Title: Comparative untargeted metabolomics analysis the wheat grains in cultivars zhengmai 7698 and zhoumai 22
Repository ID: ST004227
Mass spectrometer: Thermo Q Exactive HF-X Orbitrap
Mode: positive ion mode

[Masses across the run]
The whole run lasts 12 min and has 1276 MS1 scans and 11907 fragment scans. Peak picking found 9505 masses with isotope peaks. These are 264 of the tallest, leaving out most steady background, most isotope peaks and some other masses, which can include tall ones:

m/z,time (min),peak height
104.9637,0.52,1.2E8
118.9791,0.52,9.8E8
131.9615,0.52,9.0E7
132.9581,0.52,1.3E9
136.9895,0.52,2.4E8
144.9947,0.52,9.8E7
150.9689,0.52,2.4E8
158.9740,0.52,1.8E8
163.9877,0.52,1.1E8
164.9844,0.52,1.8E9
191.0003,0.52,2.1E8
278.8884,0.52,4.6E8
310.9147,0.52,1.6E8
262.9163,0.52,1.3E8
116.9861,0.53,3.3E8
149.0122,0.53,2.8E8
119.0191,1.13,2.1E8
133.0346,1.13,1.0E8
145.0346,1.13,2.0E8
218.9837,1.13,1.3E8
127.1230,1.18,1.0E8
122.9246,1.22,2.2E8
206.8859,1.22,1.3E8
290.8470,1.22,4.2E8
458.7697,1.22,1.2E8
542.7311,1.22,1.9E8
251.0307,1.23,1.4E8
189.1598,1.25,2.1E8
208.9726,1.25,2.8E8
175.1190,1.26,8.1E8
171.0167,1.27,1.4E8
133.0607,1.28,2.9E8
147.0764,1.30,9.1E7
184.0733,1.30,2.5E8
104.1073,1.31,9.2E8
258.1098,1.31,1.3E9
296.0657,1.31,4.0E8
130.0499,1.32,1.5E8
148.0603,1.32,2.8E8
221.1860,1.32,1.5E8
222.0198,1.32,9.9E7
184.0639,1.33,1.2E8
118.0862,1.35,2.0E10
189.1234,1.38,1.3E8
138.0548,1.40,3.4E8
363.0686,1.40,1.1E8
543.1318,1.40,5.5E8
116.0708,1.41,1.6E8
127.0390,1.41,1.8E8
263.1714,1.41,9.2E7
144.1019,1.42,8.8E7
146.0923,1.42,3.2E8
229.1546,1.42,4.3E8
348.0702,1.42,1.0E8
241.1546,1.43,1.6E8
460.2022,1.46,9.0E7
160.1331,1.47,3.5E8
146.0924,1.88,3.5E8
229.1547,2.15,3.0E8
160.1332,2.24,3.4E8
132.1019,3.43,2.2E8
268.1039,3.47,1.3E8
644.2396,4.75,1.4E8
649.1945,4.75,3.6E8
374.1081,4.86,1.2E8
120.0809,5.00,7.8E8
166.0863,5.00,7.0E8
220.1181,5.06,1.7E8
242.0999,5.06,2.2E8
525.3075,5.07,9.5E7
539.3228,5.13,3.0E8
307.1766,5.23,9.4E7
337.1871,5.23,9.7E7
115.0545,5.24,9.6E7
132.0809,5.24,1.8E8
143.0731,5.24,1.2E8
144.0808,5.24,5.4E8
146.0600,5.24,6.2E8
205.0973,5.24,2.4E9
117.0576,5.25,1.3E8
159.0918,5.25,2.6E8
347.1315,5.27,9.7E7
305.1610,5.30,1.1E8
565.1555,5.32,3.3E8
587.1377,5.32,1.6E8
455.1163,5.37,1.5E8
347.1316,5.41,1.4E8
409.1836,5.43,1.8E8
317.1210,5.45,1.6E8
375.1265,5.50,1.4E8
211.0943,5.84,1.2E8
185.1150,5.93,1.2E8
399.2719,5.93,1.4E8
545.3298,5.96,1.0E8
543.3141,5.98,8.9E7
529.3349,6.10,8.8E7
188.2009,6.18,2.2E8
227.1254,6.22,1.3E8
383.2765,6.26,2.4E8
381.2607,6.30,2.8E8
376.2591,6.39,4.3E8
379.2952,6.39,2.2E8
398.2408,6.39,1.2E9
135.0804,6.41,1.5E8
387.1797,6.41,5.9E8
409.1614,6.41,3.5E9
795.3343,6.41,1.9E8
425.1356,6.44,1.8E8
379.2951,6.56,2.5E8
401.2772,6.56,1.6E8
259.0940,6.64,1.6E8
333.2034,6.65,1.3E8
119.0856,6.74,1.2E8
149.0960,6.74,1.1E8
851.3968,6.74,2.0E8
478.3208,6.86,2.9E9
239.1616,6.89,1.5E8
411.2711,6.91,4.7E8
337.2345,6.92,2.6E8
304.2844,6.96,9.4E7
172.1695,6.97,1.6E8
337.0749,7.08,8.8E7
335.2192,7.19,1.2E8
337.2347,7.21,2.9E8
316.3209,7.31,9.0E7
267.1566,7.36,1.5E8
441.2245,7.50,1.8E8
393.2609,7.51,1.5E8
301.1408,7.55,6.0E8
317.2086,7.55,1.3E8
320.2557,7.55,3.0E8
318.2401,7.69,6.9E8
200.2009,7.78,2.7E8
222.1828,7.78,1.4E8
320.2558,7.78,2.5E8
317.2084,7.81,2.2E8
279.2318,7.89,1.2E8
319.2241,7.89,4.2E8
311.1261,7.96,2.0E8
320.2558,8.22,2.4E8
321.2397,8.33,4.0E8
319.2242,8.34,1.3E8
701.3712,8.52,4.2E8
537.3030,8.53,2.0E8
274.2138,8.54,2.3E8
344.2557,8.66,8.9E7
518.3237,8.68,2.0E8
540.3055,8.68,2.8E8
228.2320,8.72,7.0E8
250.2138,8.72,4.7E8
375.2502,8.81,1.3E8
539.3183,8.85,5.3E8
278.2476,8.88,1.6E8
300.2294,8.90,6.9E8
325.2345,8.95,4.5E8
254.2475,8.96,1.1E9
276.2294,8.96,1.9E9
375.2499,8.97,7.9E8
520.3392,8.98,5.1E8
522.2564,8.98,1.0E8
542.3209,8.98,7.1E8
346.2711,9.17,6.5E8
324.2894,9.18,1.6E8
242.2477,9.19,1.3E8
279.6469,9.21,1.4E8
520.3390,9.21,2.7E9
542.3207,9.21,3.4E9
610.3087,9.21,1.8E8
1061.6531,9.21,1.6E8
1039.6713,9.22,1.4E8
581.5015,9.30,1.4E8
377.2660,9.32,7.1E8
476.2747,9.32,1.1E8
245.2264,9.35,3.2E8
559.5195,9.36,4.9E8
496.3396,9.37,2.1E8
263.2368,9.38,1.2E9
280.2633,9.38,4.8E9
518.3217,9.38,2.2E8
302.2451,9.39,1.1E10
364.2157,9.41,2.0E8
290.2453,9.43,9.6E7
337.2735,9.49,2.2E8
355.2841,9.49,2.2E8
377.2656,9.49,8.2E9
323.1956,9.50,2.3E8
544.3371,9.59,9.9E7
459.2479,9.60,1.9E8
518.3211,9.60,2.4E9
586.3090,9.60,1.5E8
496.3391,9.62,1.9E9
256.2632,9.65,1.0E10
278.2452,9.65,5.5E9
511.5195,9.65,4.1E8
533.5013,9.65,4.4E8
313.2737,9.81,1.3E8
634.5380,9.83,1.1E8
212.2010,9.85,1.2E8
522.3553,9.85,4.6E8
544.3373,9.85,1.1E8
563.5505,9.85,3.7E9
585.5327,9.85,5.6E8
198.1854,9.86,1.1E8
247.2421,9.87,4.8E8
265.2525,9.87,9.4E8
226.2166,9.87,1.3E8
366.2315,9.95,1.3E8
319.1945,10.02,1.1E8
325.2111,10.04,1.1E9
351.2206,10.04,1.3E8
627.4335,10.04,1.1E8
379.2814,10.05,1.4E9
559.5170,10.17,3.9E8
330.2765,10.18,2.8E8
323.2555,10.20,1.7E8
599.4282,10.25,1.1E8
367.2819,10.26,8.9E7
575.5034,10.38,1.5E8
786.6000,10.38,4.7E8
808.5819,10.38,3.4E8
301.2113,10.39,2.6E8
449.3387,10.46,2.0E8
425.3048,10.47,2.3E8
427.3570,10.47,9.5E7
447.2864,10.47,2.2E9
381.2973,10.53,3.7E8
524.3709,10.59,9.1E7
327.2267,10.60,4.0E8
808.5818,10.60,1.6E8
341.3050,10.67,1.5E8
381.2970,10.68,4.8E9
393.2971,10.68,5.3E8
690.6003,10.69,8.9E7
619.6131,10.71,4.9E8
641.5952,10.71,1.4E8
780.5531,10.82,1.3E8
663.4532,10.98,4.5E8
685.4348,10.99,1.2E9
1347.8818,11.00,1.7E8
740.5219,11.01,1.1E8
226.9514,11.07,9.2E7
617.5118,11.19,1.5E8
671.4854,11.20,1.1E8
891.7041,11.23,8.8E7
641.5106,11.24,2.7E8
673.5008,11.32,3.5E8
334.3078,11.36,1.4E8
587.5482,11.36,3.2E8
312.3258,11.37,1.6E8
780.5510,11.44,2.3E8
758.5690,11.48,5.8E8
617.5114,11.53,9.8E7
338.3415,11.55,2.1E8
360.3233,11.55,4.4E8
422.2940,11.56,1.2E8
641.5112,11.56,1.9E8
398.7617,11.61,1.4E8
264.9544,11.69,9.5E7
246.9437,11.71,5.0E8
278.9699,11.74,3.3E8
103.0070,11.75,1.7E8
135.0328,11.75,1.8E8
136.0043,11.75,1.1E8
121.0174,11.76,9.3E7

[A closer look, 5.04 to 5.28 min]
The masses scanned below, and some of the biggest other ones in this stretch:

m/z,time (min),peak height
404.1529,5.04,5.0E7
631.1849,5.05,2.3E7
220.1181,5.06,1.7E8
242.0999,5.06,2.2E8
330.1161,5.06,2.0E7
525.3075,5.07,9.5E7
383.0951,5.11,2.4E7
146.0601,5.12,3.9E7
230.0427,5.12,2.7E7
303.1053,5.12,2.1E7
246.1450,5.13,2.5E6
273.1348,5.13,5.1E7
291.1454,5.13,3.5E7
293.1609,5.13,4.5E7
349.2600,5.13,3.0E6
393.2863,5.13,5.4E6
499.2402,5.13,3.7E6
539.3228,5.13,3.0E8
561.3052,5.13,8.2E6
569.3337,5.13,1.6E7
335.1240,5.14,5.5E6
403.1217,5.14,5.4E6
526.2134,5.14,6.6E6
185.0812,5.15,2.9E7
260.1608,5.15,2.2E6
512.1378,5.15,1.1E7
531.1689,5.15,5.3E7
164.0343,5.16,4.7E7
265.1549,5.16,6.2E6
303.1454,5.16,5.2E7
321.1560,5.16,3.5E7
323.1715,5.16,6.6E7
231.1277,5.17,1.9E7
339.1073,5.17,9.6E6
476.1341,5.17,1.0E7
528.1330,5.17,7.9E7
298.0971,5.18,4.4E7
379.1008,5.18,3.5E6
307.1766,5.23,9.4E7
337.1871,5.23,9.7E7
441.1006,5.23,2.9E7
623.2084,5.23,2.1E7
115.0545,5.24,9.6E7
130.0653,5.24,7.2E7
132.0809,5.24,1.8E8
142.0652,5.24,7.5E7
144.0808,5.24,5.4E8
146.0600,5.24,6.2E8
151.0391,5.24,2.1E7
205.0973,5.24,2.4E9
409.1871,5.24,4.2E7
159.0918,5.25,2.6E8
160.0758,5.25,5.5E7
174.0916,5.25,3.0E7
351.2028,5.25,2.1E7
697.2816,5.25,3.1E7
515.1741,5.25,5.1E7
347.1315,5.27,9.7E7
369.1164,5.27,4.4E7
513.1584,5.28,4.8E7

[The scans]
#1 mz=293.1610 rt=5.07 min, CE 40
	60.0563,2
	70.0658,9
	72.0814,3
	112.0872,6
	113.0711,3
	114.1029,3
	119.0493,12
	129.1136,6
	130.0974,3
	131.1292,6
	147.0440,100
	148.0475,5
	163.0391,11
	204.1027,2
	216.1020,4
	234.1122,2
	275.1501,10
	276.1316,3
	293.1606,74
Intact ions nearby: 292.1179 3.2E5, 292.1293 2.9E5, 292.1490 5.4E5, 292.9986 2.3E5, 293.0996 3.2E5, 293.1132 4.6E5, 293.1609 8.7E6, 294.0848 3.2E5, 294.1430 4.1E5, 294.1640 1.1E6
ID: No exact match. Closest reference: Coumaroyl agmatine, NC(N)=NCCCCNC(=O)C=Cc1ccc(O)cc1 ([M+H]+ 277.1659), shifted by +15.9949 (+O). That gives C14H20N4O3 ([M+H]+). The link is tentative.
Assigned peaks: 72.0814 = C4H10N+; 114.1029 = C5H12N3+; 119.0493 = C8H7O+; 130.0974 = C5H12N3O+; 131.1292 = C5H15N4+; 147.0440 = C9H7O2+; 163.0391 = C9H7O3+; 293.1606 = precursor

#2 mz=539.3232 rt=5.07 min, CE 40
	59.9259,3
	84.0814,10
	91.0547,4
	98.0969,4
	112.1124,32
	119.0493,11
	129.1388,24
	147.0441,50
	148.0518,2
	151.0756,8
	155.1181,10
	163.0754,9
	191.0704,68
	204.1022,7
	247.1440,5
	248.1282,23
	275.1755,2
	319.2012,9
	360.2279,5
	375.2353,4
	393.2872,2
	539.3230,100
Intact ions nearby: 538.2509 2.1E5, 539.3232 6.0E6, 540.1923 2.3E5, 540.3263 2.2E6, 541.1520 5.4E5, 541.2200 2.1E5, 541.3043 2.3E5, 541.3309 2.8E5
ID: Likely formula C30H42N4O5 ([M+H]+, ion C30H43N4O5+). (p = 0.95).
Assigned peaks: 84.0814 = C5H10N+; 91.0547 = C7H7+; 98.0969 = C6H12N+; 112.1124 = C7H14N+; 119.0493 = C8H7O+; 129.1388 = C7H17N2+; 147.0441 = C9H7O2+; 151.0756 = C9H11O2+; 155.1181 = C8H15N2O+; 163.0754 = C10H11O2+; 191.0704 = C11H11O3+; 204.1022 = C12H14NO2+; 247.1440 = C14H19N2O2+; 248.1282 = C14H18NO3+; 319.2012 = C18H27N2O3+; 360.2279 = C20H30N3O3+; 539.3230 = precursor
Chance of each structure for C30H42N4O5 [M+H]+: 0.13 COc1ccc(C=CC(=O)N2CCCCNCCCNC(c3ccc(O)cc3)CC(=O)NCCC2)cc1OC (in silico); 0.87 other

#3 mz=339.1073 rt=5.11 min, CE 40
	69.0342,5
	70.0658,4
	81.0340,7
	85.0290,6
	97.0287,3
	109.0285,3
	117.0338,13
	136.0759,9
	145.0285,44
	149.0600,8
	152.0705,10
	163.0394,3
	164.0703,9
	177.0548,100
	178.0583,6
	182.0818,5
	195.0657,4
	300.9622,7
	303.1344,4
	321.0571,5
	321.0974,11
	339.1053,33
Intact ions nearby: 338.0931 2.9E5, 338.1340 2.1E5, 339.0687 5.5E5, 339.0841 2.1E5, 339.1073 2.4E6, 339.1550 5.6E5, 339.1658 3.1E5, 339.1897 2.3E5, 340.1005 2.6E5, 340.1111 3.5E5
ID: Tentatively HY-N2723, COc1cc(C=CC(=O)OCC2OC(O)C(O)C(O)C2O)ccc1O or a related isomer (C16H20O9, [M+H-H2O]+). (p = 0.50).
Assigned peaks: 69.0342 = C4H5O+; 81.0340 = C5H5O+; 85.0290 = C4H5O2+; 117.0338 = C8H5O+; 145.0285 = C9H5O2+; 149.0600 = C9H9O2+; 177.0548 = C10H9O3+; 321.0974 = C16H17O7+; 339.1053 = precursor
Chance of each structure for C16H20O9 [M+H-H2O]+: 0.19 HY-N2723, COc1cc(C=CC(=O)OCC2OC(O)C(O)C(O)C2O)ccc1O; 0.14 Feruloyl Hexoside, COc1cc(C=CC(=O)OC2OC(CO)C(O)C(O)C2O)ccc1O; 0.67 other

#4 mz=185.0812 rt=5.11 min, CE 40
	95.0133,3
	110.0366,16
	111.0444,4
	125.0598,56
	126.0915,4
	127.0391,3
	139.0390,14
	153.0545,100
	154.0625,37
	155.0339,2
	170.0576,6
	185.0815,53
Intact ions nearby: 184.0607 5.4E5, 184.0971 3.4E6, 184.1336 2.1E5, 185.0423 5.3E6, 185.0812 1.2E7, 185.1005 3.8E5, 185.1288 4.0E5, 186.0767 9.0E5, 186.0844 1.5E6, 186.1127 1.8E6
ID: [M+H]+, C9H12O4, COc1cc(O)cc(OC)c1OC, 3,4,5-Trimethoxyphenol [level 2].
Assigned peaks: 110.0366 = C6H6O2+•; 111.0444 = C6H7O2+; 125.0598 = C7H9O2+; 127.0391 = C6H7O3+; 139.0390 = C7H7O3+; 153.0545 = C8H9O3+; 154.0625 = C8H10O3+•; 155.0339 = C7H7O4+; 185.0815 = precursor

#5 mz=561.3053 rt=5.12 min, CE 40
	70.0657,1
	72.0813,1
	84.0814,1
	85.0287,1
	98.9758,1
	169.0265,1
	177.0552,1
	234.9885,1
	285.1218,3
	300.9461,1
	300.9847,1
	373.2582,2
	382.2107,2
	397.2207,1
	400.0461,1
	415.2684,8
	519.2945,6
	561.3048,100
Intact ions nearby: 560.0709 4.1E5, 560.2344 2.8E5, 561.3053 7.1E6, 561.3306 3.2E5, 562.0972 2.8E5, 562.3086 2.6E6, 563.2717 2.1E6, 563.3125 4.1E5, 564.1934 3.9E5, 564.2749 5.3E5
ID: Elutes with scan 2, and the two masses fit one molecule, C30H42N4O5, as [M+H]+ there and [M+Na]+ here. So this ion is probably C30H42N4NaO5+.
Assigned peaks: 70.0657 = C4H8N+; 72.0813 = C4H10N+; 84.0814 = C5H10N+; 85.0287 = C4H5O2+; 169.0265 = C9H6NaO2+; 177.0552 = C10H9O3+; 285.1218 = C14H18N2NaO3+; 373.2582 = C19H34N4NaO2+; 382.2107 = C20H29N3NaO3+; 397.2207 = C20H30N4NaO3+; 415.2684 = C21H36N4NaO3+; 519.2945 = C28H40N4NaO4+; 561.3048 = precursor

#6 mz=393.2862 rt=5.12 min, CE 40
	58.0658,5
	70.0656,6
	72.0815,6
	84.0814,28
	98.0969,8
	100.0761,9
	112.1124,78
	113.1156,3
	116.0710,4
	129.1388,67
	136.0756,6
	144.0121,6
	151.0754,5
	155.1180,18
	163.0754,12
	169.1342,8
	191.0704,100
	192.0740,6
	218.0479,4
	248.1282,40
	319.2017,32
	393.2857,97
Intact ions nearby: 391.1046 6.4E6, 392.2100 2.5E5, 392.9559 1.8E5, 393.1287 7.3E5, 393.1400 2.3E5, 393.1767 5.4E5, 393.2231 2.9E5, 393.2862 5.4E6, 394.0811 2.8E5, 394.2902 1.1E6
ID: Likely formula C21H36N4O3 ([M+H]+, ion C21H37N4O3+). (p = 0.94).
Assigned peaks: 58.0658 = C3H8N+; 70.0656 = C4H8N+; 72.0815 = C4H10N+; 84.0814 = C5H10N+; 98.0969 = C6H12N+; 100.0761 = C5H10NO+; 112.1124 = C7H14N+; 116.0710 = C5H10NO2+; 129.1388 = C7H17N2+; 136.0756 = C8H10NO+; 151.0754 = C9H11O2+; 155.1180 = C8H15N2O+; 163.0754 = C10H11O2+; 169.1342 = C9H17N2O+; 191.0704 = C11H11O3+; 248.1282 = C14H18NO3+; 319.2017 = C18H27N2O3+; 393.2857 = precursor
Chance of each structure for C21H36N4O3 [M+H]+: 0.15 COc1ccc(C=CC(=O)NCCCNCCCCNCCCN)cc1OC (in silico); 0.85 other

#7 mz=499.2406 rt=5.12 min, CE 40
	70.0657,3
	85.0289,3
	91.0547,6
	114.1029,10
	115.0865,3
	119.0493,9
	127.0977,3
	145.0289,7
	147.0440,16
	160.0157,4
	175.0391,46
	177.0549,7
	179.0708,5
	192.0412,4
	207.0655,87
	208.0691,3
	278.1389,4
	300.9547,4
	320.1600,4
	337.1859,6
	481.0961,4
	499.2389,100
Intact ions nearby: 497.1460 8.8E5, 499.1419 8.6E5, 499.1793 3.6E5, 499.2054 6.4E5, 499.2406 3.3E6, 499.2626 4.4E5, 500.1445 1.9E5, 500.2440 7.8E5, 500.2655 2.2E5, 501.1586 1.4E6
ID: Likely formula C22H34N4O9 ([M+H]+, ion C22H35N4O9+). (p = 0.95).
Assigned peaks: 91.0547 = C7H7+; 114.1029 = C5H12N3+; 119.0493 = C8H7O+; 145.0289 = C9H5O2+; 147.0440 = C9H7O2+; 175.0391 = C10H7O3+; 177.0549 = C10H9O3+; 179.0708 = C10H11O3+; 192.0412 = C8H6N3O3+; 207.0655 = C11H11O4+; 278.1389 = C15H20NO4+; 320.1600 = C16H22N3O4+; 337.1859 = C15H29O8+; 499.2389 = precursor

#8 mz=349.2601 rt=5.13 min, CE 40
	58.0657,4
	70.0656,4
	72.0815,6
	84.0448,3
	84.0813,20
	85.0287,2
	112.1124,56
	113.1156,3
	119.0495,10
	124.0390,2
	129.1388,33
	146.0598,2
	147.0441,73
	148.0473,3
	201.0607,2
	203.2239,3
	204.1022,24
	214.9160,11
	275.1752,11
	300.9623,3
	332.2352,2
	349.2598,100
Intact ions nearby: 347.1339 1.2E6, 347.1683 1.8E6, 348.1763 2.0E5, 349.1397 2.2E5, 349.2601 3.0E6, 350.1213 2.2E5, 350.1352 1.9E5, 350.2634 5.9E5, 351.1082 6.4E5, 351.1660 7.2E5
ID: Likely formula C19H32N4O2 ([M+H]+, ion C19H33N4O2+). (p = 0.96).
Assigned peaks: 58.0657 = C3H8N+; 70.0656 = C4H8N+; 72.0815 = C4H10N+; 84.0813 = C5H10N+; 112.1124 = C7H14N+; 119.0495 = C8H7O+; 129.1388 = C7H17N2+; 147.0441 = C9H7O2+; 204.1022 = C12H14NO2+; 275.1752 = C16H23N2O2+; 349.2598 = precursor
Chance of each structure for C19H32N4O2 [M+H]+: 0.19 NCCCNCCCCNCCCNC(=O)C=Cc1ccc(O)cc1 (in silico); 0.13 NCCCNCCCCNCCCNC(=O)C=Cc1cccc(O)c1; 0.68 other

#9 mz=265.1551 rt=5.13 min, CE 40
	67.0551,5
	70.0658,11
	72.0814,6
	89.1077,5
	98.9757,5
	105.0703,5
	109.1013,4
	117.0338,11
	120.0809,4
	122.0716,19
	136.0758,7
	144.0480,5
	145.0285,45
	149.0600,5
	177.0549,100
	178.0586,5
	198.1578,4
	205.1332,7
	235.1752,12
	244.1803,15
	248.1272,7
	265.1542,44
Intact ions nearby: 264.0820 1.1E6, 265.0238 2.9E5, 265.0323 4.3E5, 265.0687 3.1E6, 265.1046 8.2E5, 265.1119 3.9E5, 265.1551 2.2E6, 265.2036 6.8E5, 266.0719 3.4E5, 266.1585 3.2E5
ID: Tentatively Feruloylputrescine, COc1cc(C=CC(=O)NCCCCN)ccc1O (C14H20N2O3, [M+H]+). (p = 0.54) The spectrum may be mixed.
Assigned peaks: 67.0551 = C5H7+; 70.0658 = C4H8N+; 72.0814 = C4H10N+; 89.1077 = C4H13N2+; 105.0703 = C8H9+; 109.1013 = C8H13+; 117.0338 = C8H5O+; 136.0758 = C8H10NO+; 145.0285 = C9H5O2+; 149.0600 = C9H9O2+; 177.0549 = C10H9O3+; 205.1332 = C12H17N2O+; 265.1542 = precursor
Chance of each structure for C14H20N2O3 [M+H]+: 0.54 Feruloylputrescine, COc1cc(C=CC(=O)NCCCCN)ccc1O; 0.10 COc1ccc(C=CC(=O)NCCCCN)cc1O; 0.36 other

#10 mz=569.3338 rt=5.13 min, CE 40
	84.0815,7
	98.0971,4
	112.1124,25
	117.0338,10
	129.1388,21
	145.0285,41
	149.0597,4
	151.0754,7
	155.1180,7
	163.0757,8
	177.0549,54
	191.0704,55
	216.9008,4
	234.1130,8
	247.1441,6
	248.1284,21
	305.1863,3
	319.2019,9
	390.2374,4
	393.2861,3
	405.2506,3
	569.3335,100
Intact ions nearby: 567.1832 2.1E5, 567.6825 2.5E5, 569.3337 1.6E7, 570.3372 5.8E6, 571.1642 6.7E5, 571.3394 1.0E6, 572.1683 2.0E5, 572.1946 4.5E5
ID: Likely formula C31H44N4O6 ([M+H]+, ion C31H45N4O6+). (p = 0.93). Class: Cinnamic acids and derivatives.
Assigned peaks: 84.0815 = C5H10N+; 98.0971 = C6H12N+; 112.1124 = C7H14N+; 117.0338 = C8H5O+; 129.1388 = C7H17N2+; 145.0285 = C9H5O2+; 149.0597 = C9H9O2+; 151.0754 = C9H11O2+; 155.1180 = C8H15N2O+; 163.0757 = C10H11O2+; 177.0549 = C10H9O3+; 191.0704 = C11H11O3+; 234.1130 = C13H16NO3+; 247.1441 = C14H19N2O2+; 248.1284 = C14H18NO3+; 305.1863 = C17H25N2O3+; 319.2019 = C18H27N2O3+; 393.2861 = C21H37N4O3+; 405.2506 = C21H33N4O4+; 569.3335 = precursor
Chance of each structure for C31H44N4O6 [M+H]+: 0.06 COc1cc(C=CC(=O)N(CCCN)CCCCNCCCNC(=O)C=Cc2ccc(OC)c(OC)c2)ccc1O (in silico); 0.05 COc1cc(C=CC(=O)N(CCCN)CCCCN(CCCN)C(=O)C=Cc2ccc(OC)c(OC)c2)ccc1O (in silico); 0.89 other

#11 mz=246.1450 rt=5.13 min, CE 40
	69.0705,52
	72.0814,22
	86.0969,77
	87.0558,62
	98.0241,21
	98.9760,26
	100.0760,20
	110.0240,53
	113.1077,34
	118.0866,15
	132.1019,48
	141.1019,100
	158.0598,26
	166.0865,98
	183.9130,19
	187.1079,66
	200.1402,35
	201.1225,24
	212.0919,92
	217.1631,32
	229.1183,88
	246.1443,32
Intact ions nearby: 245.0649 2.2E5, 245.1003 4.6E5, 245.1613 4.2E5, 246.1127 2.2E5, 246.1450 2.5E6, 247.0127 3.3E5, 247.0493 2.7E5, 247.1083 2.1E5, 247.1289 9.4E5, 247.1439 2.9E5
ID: Likely formula C10H19N3O4 ([M+H]+, ion C10H20N3O4+). (p = 0.96). Class: Carboxylic acids and derivatives.
Assigned peaks: 69.0705 = C5H9+; 72.0814 = C4H10N+; 86.0969 = C5H12N+; 87.0558 = C3H7N2O+; 98.0241 = C4H4NO2+; 100.0760 = C5H10NO+; 110.0240 = C5H4NO2+; 113.1077 = C6H13N2+; 118.0866 = C5H12NO2+; 132.1019 = C6H14NO2+; 141.1019 = C7H13N2O+; 166.0865 = C9H12NO2+; 187.1079 = C8H15N2O3+; 200.1402 = C9H18N3O2+; 229.1183 = C10H17N2O4+; 246.1443 = precursor
Chance of each structure for C10H19N3O4 [M+H]+: 0.18 Asparaginyl-Isoleucine, CCC(C)C(NC(=O)C(N)CC(N)=O)C(=O)O; 0.04 Asn-Leu, CC(C)CC(NC(=O)C(N)CC(N)=O)C(=O)O; 0.78 other

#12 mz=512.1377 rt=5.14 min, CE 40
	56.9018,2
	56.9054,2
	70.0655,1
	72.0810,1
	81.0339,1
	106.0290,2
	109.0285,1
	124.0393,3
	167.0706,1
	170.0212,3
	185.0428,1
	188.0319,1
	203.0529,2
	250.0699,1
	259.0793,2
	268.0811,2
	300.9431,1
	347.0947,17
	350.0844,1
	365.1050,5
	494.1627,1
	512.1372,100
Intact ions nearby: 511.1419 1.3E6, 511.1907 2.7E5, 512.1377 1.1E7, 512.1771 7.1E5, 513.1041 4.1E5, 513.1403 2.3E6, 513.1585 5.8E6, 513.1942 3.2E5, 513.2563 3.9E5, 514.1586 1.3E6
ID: Likely formula C20H27NO13 ([M+Na]+, ion C20H27NNaO13+). (p = 0.99).
Assigned peaks: 70.0655 = C4H8N+; 106.0290 = C6H4NO+; 109.0285 = C6H5O2+; 124.0393 = C6H6NO2+; 170.0212 = C8H5NNaO2+; 185.0428 = C6H10NaO5+; 188.0319 = C8H7NNaO3+; 203.0529 = C6H12NaO6+; 259.0793 = C9H16NaO7+; 347.0947 = C12H20NaO10+; 350.0844 = C14H17NNaO8+; 365.1050 = C12H22NaO11+; 512.1372 = precursor

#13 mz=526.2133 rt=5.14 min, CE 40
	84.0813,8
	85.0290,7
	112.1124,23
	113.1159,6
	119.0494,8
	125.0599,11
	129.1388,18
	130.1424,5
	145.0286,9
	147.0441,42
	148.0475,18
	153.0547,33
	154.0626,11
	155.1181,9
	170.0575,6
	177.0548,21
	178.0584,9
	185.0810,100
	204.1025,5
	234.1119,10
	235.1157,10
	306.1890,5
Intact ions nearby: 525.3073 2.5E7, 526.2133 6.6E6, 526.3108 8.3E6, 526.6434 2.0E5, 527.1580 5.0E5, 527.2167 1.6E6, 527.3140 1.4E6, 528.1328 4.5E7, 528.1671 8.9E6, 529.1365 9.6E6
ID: Composition C21H36NO14+; not identified further. (p = 0.99).
Assigned peaks: 85.0290 = C4H5O2+; 119.0494 = C8H7O+; 125.0599 = C7H9O2+; 145.0286 = C9H5O2+; 147.0441 = C9H7O2+; 153.0547 = C8H9O3+; 154.0626 = C8H10O3+•; 177.0548 = C10H9O3+; 185.0810 = C9H13O4+; 204.1025 = C12H14NO2+

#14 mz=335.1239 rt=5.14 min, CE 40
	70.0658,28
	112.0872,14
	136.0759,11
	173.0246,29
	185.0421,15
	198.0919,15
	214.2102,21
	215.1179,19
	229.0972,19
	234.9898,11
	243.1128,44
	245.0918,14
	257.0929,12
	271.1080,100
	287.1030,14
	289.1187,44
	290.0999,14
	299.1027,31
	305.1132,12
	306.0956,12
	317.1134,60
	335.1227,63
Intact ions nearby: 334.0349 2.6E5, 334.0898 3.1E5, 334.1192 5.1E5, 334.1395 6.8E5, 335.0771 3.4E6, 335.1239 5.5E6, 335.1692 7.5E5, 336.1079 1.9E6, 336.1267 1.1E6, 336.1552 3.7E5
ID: Best ion formula, uncertain: C16H19N2O6+. (p = 0.83).
Assigned peaks: 70.0658 = C4H8N+; 136.0759 = C8H10NO+; 198.0919 = C13H12NO+; 215.1179 = C13H15N2O+; 229.0972 = C13H13N2O2+; 243.1128 = C14H15N2O2+; 245.0918 = C13H13N2O3+; 257.0929 = C14H13N2O3+; 271.1080 = C15H15N2O3+; 287.1030 = C15H15N2O4+; 289.1187 = C15H17N2O4+; 299.1027 = C16H15N2O4+; 305.1132 = C15H17N2O5+; 317.1134 = C16H17N2O5+; 335.1227 = precursor

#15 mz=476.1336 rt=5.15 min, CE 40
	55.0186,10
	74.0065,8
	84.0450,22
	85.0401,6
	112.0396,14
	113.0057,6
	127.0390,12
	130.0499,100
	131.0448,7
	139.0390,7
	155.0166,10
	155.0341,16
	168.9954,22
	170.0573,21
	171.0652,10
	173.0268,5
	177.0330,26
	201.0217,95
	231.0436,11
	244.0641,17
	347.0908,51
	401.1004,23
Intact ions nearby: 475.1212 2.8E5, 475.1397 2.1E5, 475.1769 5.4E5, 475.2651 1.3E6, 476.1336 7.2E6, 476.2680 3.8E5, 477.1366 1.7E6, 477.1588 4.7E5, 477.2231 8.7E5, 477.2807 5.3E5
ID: Likely formula C18H25N3O10S ([M+H]+, ion C18H26N3O10S+). (p = 0.97).
Assigned peaks: 55.0186 = C3H3O+; 74.0065 = C2H4NS+; 84.0450 = C4H6NO+; 85.0401 = C3H5N2O+; 112.0396 = C5H6NO2+; 113.0057 = C5H5OS+; 127.0390 = C6H7O3+; 130.0499 = C5H8NO3+; 131.0448 = C4H7N2O3+; 139.0390 = C7H7O3+; 155.0166 = C7H7O2S+; 155.0341 = C7H7O4+; 168.9954 = C7H5O3S+; 170.0573 = C6H8N3O3+; 171.0652 = C8H11O4+; 173.0268 = C7H9O3S+; 201.0217 = C8H9O4S+; 231.0436 = C8H11N2O4S+; 244.0641 = C10H14NO4S+; 347.0908 = C13H19N2O7S+

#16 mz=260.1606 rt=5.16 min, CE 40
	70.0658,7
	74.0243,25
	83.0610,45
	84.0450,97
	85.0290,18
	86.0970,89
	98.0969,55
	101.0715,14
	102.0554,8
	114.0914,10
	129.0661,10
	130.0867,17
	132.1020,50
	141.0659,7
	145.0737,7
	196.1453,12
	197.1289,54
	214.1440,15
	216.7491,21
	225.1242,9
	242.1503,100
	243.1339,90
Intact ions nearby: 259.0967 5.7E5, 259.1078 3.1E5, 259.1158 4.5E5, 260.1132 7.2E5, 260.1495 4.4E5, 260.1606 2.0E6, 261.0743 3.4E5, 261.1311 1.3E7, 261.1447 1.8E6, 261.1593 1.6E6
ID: Likely formula C11H21N3O4 ([M+H]+, ion C11H22N3O4+). (p = 0.94). Class: Carboxylic acids and derivatives.
Assigned peaks: 70.0658 = C4H8N+; 74.0243 = C2H4NO2+; 83.0610 = C4H7N2+; 84.0450 = C4H6NO+; 85.0290 = C4H5O2+; 86.0970 = C5H12N+; 98.0969 = C6H12N+; 101.0715 = C4H9N2O+; 102.0554 = C4H8NO2+; 114.0914 = C6H12NO+; 129.0661 = C5H9N2O2+; 130.0867 = C6H12NO2+; 132.1020 = C6H14NO2+; 141.0659 = C6H9N2O2+; 196.1453 = C10H18N3O+; 197.1289 = C10H17N2O2+; 225.1242 = C11H17N2O3+; 242.1503 = C11H20N3O3+; 243.1339 = C11H19N2O4+
Chance of each structure for C11H21N3O4 [M+H]+: 0.10 Gln-Ile, CCC(C)C(NC(=O)C(N)CCC(N)=O)C(=O)O; 0.06 Gln-Leu, CC(C)CC(NC(=O)C(N)CCC(N)=O)C(=O)O; 0.84 other

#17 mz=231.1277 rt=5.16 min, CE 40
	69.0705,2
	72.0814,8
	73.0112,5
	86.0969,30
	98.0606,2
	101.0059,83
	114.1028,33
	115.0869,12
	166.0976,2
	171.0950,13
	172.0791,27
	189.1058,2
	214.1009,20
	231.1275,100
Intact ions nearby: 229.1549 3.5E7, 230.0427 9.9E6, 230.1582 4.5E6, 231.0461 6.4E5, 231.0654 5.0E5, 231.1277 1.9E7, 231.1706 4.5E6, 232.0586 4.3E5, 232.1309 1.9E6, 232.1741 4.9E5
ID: Likely formula C9H18N4OS ([M+H]+, ion C9H19N4OS+). (p = 0.99).
Assigned peaks: 72.0814 = C4H10N+; 73.0112 = C3H5S+; 86.0969 = C5H12N+; 101.0059 = C4H5OS+; 114.1028 = C5H12N3+; 115.0869 = C5H11N2O+; 171.0950 = C8H15N2S+; 172.0791 = C8H14NOS+; 214.1009 = C9H16N3OS+; 231.1275 = precursor
Chance of each structure for C9H18N4OS [M+H]+: 0.16 CSC=CC(=O)NCCCCNC(=N)N (in silico); 0.04 CSC=CC(=O)NC(=N)NCCCCN (in silico); 0.80 other

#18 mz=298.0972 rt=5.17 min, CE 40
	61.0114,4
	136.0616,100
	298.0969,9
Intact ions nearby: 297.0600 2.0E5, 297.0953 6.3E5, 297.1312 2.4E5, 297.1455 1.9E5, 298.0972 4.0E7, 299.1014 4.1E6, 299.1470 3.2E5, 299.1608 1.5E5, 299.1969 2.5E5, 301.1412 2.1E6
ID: 5'-methylthioadenosine, C11H15N5O3S, [M+H]+, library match (level 2). SMILES CSCC1OC(n2cnc3c(N)ncnc32)C(O)C1O.
Assigned peaks: 61.0114 = C2H5S+; 136.0616 = C5H6N5+ protonated adenine; 298.0969 = precursor

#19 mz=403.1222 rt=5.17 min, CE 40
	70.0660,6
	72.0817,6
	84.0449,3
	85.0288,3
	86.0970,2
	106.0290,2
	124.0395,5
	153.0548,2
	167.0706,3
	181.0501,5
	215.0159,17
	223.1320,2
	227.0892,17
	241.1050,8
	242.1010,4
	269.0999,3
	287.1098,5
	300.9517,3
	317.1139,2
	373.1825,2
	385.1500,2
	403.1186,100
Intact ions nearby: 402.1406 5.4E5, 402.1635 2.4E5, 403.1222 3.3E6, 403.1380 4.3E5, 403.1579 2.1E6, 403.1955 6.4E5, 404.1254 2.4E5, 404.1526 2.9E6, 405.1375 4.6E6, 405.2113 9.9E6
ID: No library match. Formula: undetermined. By mass alone: 124.0395 C6H6NO2+, 86.0970 C5H12N+, 85.0288 C4H5O2+, 84.0449 C4H6NO+, 72.0817 C4H10N+, 70.0660 C4H8N+.

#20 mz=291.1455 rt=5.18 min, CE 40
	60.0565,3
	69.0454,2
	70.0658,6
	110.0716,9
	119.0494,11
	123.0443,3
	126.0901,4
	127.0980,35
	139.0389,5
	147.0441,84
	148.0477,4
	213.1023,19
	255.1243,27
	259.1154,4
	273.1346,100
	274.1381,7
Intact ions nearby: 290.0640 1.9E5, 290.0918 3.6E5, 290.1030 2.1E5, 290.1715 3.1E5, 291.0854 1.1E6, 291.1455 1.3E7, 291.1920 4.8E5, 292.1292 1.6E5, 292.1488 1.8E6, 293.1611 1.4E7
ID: Best ion formula, uncertain: C14H19N4O3+. (p = 0.74).
Assigned peaks: 70.0658 = C4H8N+; 110.0716 = C5H8N3+; 119.0494 = C8H7O+; 127.0980 = C5H11N4+; 139.0389 = C7H7O3+; 147.0441 = C9H7O2+; 213.1023 = C13H13N2O+; 255.1243 = C14H15N4O+; 273.1346 = C14H17N4O2+

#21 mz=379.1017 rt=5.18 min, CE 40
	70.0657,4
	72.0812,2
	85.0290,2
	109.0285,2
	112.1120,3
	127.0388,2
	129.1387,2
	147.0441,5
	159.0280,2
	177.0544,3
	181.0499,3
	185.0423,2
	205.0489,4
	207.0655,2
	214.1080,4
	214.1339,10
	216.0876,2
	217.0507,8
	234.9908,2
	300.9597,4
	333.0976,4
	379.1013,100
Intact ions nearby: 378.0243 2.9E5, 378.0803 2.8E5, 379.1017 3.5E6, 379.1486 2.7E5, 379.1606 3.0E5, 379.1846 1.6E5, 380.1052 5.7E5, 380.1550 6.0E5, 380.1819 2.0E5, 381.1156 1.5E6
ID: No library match. Ranked ion formulas (unconfirmed): C12H20N4O8P+ 0.33; C17H16N4NaO5+ 0.10. Losses from the precursor: CH2O2 to 333.0976, C6H10O5 to 217.0507. By mass alone: 129.1387 C7H17N2+, 112.1120 C7H14N+, 109.0285 C6H5O2+, 85.0290 C4H5O2+, 72.0812 C4H10N+, 70.0657 C4H8N+.

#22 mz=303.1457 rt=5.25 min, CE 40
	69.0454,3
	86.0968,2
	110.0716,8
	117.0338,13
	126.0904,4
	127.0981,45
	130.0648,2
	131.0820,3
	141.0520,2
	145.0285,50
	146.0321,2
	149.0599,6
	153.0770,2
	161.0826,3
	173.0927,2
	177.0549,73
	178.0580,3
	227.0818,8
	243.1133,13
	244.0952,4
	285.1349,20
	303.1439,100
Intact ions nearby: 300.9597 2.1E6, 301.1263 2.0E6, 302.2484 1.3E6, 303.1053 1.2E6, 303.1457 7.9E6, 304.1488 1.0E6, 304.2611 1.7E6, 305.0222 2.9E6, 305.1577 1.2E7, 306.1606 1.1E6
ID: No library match. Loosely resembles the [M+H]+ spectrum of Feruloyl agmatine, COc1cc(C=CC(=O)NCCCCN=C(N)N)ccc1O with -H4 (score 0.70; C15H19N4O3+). Ranked ion formulas (unconfirmed): C15H19N4O3+ 0.81. If right, neutral C15H18N4O3, [M+H]+. If C15H19N4O3+: assigned ions: 285.1349 C15H17N4O2+, 243.1133 C14H15N2O2+, 227.0818 C13H11N2O2+, 177.0549 C10H9O3+, 149.0599 C9H9O2+, 145.0285 C9H5O2+, 127.0981 C5H11N4+, 117.0338 C8H5O+, 110.0716 C5H8N3+. Losses from the precursor: H2O to 285.1349.

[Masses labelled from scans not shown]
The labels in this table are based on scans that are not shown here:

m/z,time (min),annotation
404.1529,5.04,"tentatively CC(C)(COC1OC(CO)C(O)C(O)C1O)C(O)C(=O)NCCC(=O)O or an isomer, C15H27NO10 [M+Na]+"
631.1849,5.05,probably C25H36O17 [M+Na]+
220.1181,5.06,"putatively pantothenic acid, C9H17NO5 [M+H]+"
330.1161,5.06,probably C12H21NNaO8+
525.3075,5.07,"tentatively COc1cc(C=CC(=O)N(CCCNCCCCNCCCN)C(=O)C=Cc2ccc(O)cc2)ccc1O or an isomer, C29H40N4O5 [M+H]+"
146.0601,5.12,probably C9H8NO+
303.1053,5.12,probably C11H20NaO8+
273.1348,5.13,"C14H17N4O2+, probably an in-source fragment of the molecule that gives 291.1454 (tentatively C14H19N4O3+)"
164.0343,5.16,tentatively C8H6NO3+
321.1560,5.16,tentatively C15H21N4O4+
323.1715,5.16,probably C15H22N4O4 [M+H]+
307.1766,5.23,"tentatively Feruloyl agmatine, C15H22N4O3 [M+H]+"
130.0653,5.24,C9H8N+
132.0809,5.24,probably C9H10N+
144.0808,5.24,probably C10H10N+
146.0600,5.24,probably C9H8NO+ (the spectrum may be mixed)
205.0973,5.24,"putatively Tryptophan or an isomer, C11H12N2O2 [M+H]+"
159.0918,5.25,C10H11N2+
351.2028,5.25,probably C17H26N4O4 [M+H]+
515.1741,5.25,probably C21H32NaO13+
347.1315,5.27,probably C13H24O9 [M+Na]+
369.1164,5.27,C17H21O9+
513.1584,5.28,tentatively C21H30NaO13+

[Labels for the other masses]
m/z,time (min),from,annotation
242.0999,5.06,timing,probably [M+Na]+ of the molecule that gives 220.1181 (putatively pantothenic acid)
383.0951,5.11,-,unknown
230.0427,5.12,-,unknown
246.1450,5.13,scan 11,probably C10H19N3O4 [M+H]+
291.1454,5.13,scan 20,tentatively C14H19N4O3+
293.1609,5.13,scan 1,probably C14H20N4O3 [M+H]+
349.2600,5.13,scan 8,probably C19H32N4O2 [M+H]+
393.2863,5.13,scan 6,probably C21H36N4O3 [M+H]+
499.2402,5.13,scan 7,probably C22H34N4O9 [M+H]+
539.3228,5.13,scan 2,probably C30H42N4O5 [M+H]+
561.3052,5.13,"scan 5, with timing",probably [M+Na]+ of the molecule that gives 539.3228 (C30H42N4O5)
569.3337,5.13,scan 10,probably C31H44N4O6 [M+H]+
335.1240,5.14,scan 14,tentatively C16H19N2O6+
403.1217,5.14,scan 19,unknown
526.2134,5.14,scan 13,C21H36NO14+
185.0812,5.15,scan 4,"putatively 3,4,5-Trimethoxyphenol, C9H12O4 [M+H]+"
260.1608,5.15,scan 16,probably C11H21N3O4 [M+H]+
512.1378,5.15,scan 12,probably C20H27NO13 [M+Na]+
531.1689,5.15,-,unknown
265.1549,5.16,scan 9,"tentatively Feruloylputrescine, C14H20N2O3 [M+H]+ (the spectrum may be mixed)"
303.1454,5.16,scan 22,unknown
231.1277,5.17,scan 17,probably C9H18N4OS [M+H]+
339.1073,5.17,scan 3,"tentatively HY-N2723 or an isomer, C16H20O9 [M+H-H2O]+"
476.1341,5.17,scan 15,probably C18H25N3O10S [M+H]+
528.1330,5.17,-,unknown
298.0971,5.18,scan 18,"putatively 5'-methylthioadenosine, C11H15N5O3S [M+H]+"
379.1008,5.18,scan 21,unknown
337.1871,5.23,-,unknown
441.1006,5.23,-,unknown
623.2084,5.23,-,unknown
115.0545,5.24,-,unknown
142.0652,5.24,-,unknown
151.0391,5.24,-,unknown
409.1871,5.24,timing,probably [2M+H]+ of the molecule that gives 205.0973 (putatively Tryptophan or an isomer)
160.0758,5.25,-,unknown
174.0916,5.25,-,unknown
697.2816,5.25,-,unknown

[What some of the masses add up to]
- At 5.06 min, 2 masses probably come from one molecule, putatively pantothenic acid (C9H17NO5): 220.1181 [M+H]+ and 242.0999 [M+Na]+.
- At 5.13 min, 2 masses probably come from one molecule, C30H42N4O5: 539.3228 [M+H]+ and 561.3052 [M+Na]+.
- At 5.24 min, 2 masses probably come from one molecule, putatively Tryptophan or an isomer (C11H12N2O2): 205.0973 [M+H]+ and 409.1871 [2M+H]+.